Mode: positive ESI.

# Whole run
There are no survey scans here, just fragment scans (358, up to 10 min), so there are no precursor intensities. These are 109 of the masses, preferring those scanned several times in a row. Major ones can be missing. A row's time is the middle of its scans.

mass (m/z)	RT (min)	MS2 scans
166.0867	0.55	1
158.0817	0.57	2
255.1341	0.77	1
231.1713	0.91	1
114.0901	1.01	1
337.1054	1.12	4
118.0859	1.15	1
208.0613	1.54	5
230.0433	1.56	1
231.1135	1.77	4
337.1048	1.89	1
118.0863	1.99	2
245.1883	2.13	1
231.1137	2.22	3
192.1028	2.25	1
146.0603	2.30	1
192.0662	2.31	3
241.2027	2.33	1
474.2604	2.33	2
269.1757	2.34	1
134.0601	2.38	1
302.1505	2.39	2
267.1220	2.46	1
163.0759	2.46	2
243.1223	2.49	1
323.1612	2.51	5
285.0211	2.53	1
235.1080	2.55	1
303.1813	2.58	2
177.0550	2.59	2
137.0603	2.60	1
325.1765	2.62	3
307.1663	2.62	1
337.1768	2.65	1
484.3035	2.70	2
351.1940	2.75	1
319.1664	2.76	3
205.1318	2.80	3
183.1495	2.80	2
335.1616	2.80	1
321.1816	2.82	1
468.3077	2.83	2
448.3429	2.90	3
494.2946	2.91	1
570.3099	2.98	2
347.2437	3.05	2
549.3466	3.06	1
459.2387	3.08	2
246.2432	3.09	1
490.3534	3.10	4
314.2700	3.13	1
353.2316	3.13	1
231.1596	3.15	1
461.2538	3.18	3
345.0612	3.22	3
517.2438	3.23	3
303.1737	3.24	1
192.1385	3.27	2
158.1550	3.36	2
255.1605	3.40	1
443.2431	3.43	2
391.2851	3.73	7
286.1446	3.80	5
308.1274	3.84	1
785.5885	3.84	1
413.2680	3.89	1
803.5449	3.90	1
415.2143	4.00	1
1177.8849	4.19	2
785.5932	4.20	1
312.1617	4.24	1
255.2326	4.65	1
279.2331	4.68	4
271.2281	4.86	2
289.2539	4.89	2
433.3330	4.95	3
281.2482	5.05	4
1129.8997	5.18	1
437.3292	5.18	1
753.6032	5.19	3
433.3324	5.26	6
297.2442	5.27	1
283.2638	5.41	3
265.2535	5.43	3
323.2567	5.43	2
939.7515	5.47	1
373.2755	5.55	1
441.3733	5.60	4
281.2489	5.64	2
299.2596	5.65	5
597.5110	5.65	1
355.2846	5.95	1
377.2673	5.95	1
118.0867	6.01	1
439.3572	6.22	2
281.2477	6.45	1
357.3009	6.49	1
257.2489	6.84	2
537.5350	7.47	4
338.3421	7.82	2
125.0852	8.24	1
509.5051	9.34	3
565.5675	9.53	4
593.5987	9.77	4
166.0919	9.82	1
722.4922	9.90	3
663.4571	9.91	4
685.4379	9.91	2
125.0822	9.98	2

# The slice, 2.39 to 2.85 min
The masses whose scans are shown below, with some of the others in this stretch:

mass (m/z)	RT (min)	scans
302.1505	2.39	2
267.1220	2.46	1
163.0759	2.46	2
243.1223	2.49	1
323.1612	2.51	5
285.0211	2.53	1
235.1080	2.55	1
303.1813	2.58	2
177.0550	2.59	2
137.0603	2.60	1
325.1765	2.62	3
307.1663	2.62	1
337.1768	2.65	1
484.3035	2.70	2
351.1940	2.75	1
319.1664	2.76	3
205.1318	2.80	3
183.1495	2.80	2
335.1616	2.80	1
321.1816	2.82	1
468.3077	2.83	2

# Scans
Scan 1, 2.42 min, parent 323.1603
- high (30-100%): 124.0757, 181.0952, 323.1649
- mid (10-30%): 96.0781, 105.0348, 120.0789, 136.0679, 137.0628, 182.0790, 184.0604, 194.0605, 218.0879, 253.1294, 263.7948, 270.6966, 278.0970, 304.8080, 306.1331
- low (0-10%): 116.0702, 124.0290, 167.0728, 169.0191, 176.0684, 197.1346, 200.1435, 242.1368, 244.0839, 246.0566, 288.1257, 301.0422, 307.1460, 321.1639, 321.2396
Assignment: Best ion formula, uncertain: C16H23N2O5+.
Fragment ions: 306.1331 = C16H20NO5+ (loss of NH3); 253.1294 = C13H19NO4+•; 242.1368 = C12H20NO4+ (loss of C4H3NO); 200.1435 = C14H18N+; 194.0605 = C13H8NO+; 184.0604 = C8H10NO4+; 124.0757 = C7H10NO+; 116.0702 = C5H10NO2+

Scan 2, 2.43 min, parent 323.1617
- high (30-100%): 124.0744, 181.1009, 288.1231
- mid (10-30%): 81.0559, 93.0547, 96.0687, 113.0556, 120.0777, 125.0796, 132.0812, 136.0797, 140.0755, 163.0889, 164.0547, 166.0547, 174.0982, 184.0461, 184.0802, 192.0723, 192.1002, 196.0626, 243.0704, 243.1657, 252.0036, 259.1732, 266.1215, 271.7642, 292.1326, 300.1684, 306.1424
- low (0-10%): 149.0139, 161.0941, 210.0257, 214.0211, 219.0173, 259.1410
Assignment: Best ion formula, uncertain: C16H23N2O5+. A better scan would help confirm this.

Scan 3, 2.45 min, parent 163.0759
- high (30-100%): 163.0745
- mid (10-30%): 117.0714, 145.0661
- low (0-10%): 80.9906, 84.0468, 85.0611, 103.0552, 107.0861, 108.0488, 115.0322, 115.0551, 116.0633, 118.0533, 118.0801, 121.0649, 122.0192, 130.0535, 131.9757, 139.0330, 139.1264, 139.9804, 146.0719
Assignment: The ion is C10H11O2+. A better scan would help confirm this.

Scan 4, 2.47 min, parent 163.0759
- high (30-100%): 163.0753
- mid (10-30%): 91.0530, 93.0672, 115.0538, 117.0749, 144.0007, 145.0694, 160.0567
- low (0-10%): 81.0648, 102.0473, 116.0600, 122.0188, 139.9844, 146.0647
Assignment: Likely formula C10H10O2 ([M+H]+, ion C10H11O2+).

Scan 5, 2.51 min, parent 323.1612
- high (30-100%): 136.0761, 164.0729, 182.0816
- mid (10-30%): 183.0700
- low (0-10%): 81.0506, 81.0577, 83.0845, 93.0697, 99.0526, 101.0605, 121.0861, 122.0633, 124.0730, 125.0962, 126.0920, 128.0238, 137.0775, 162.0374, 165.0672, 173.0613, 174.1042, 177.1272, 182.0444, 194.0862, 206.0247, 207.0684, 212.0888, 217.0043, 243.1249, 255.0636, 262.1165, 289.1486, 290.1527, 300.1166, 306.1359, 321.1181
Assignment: Likely formula C16H22N2O5 ([M+H]+, ion C16H23N2O5+).
Fragment ions: 182.0816 = C9H12NO3+; 182.0444 = C8H8NO4+; 177.1272 = C12H17O+; 136.0761 = C8H10NO+; 126.0920 = C7H12NO+; 93.0697 = C7H9+; 83.0845 = C6H11+

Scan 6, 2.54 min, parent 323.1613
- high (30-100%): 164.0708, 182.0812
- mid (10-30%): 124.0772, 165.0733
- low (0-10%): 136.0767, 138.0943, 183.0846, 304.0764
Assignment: Best ion formula, uncertain: C16H23N2O5+. A better scan would help confirm this.
Fragment ions: 182.0812 = C9H12NO3+; 164.0708 = C9H10NO2+

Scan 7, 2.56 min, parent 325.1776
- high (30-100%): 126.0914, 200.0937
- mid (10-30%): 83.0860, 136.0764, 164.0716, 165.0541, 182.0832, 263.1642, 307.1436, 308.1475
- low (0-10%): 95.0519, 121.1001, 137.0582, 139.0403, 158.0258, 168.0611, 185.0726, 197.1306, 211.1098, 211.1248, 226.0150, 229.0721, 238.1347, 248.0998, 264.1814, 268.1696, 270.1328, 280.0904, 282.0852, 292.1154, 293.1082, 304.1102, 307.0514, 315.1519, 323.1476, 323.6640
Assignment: Best ion formula, uncertain: C16H25N2O5+. A better scan would help confirm this.
Fragment ions: 308.1475 = C16H22NO5+ (loss of NH3); 270.1328 = C13H20NO5+ (loss of C3H5N); 165.0541 = C9H9O3+; 164.0716 = C9H10NO2+; 136.0764 = C8H10NO+; 126.0914 = C7H12NO+; 121.1001 = C9H13+; 83.0860 = C6H11+

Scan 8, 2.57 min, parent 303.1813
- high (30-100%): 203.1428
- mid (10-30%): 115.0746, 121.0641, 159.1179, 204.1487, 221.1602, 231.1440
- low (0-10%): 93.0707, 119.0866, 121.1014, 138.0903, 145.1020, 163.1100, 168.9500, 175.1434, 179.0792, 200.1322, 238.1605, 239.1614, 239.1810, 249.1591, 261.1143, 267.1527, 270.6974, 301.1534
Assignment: Likely formula C15H26O6 ([M+H]+, ion C15H27O6+). Class: Prenol lipids. A better scan would help confirm this.
Fragment ions: 203.1428 = C14H19O+; 121.1014 = C9H13+; 121.0641 = C8H9O+; 115.0746 = C6H11O2+; 93.0707 = C7H9+

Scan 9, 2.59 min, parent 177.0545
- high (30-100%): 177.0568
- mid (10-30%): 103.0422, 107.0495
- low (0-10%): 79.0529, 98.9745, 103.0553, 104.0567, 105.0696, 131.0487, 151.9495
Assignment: Losses from the precursor: CH2O2 to 131.0487. Low-mass fragments fit 107.0495 C7H7O+, 105.0696 C8H9+.

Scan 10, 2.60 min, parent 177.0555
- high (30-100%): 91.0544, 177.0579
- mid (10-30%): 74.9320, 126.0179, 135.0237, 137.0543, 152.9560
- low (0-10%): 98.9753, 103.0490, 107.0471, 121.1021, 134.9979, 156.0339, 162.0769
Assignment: Losses from the precursor: C3H2O3 to 91.0544. Low-mass fragments fit 103.0490 C3H7N2O2+, 91.0544 C7H7+. Possible markers: 91.0544 (benzyl or tropylium).

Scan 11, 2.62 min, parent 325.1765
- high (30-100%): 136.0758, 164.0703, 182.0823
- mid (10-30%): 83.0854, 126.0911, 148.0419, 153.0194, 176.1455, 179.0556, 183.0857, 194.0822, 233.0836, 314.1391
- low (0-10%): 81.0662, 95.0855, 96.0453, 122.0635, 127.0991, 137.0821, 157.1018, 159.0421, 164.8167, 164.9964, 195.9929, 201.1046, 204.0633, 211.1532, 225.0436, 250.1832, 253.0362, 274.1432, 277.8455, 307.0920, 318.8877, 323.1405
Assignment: Likely formula C16H24N2O5 ([M+H]+, ion C16H25N2O5+). A better scan would help confirm this.
Fragment ions: 194.0822 = C10H12NO3+; 164.0703 = C9H10NO2+; 157.1018 = C12H13+; 136.0758 = C8H10NO+; 126.0911 = C7H12NO+; 96.0453 = C5H6NO+; 95.0855 = C7H11+; 83.0854 = C6H11+

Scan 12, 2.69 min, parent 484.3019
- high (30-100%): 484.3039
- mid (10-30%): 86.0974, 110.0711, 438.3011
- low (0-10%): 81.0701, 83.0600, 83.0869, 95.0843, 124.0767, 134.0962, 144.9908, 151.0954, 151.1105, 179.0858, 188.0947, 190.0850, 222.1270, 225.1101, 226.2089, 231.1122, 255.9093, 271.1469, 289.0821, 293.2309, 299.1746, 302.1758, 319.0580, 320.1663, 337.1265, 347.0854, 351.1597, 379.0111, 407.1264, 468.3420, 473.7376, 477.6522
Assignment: Low-mass fragments fit 134.0962 C9H12N+, 86.0974 C5H12N+, 83.0600 C4H7N2+, 81.0701 C6H9+. Possible markers: 86.0974 (leucine or isoleucine immonium).

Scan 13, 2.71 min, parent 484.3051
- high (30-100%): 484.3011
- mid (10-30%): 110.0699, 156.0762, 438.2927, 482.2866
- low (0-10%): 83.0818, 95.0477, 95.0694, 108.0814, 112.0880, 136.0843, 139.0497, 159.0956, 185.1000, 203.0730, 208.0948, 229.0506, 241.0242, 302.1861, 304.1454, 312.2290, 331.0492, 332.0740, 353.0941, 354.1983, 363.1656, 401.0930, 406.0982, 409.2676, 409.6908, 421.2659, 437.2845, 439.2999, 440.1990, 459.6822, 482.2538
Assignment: Low-mass fragments fit 156.0762 C6H10N3O2+, 139.0497 C6H7N2O2+, 108.0814 C7H10N+.

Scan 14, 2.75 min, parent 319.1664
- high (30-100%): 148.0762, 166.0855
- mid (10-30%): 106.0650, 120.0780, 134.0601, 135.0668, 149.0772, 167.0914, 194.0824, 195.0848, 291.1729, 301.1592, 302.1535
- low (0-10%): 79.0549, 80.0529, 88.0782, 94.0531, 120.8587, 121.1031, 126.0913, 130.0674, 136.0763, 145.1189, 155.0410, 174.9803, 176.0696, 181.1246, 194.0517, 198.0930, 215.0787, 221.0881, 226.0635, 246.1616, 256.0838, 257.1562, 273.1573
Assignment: Likely formula C17H22N2O4 ([M+H]+, ion C17H23N2O4+).
Fragment ions: 176.0696 = C10H10NO2+; 166.0855 = C9H12NO2+; 148.0762 = C9H10NO+; 136.0763 = C8H10NO+; 135.0668 = C8H9NO+•; 134.0601 = C8H8NO+; 126.0913 = C7H12NO+; 106.0650 = C7H8N+; 79.0549 = C6H7+

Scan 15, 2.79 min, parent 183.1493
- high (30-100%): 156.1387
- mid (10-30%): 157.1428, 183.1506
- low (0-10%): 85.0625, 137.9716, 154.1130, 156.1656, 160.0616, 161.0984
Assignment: Likely formula C10H18N2O ([M+H]+, ion C10H19N2O+). A better scan would help confirm this.
Fragment ions: 183.1506 = C10H19N2O+ precursor; 156.1387 = C9H18NO+ (loss of HCN)

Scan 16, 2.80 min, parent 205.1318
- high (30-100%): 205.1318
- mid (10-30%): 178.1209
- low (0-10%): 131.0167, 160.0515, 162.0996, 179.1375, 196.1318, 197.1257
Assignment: Elutes with scan 15, and together they fit one molecule, C10H18N2O, as [M+H]+ there and [M+Na]+ here. That would make the ion C10H18N2NaO+.
Fragment ions: 205.1318 = C10H18N2NaO+ precursor; 178.1209 = C9H17NNaO+ (loss of HCN)

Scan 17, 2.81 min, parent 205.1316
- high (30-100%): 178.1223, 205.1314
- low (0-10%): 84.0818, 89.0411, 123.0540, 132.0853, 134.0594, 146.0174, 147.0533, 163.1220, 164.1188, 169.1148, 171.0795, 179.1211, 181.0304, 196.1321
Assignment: Elutes with scan 15, and together they fit one molecule, C10H18N2O, as [M+H]+ there and [M+Na]+ here. That would make the ion C10H18N2NaO+.

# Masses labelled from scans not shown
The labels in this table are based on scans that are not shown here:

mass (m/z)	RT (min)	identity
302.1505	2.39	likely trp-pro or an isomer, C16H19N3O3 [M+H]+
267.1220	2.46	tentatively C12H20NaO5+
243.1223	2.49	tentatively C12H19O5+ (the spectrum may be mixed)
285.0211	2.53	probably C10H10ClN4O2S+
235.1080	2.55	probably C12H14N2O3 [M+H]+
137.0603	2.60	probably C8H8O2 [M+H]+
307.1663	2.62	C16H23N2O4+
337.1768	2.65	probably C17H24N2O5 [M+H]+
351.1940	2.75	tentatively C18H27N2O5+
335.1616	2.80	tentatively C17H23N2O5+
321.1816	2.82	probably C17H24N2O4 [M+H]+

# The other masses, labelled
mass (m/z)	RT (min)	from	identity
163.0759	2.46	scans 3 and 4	probably C10H10O2 [M+H]+
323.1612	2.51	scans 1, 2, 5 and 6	probably C16H22N2O5 [M+H]+
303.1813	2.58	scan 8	probably C15H26O6 [M+H]+
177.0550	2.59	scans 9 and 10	unassigned
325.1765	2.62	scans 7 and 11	probably C16H24N2O5 [M+H]+
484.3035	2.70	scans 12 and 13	unassigned
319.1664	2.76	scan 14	probably C17H22N2O4 [M+H]+
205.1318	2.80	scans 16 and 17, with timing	probably [M+Na]+ of the molecule that gives 183.1495 (C10H18N2O)
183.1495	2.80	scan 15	probably C10H18N2O [M+H]+
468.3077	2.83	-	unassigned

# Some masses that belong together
- At 2.80 min, 2 masses probably come from one molecule, C10H18N2O: 183.1495 [M+H]+ and 205.1318 [M+Na]+.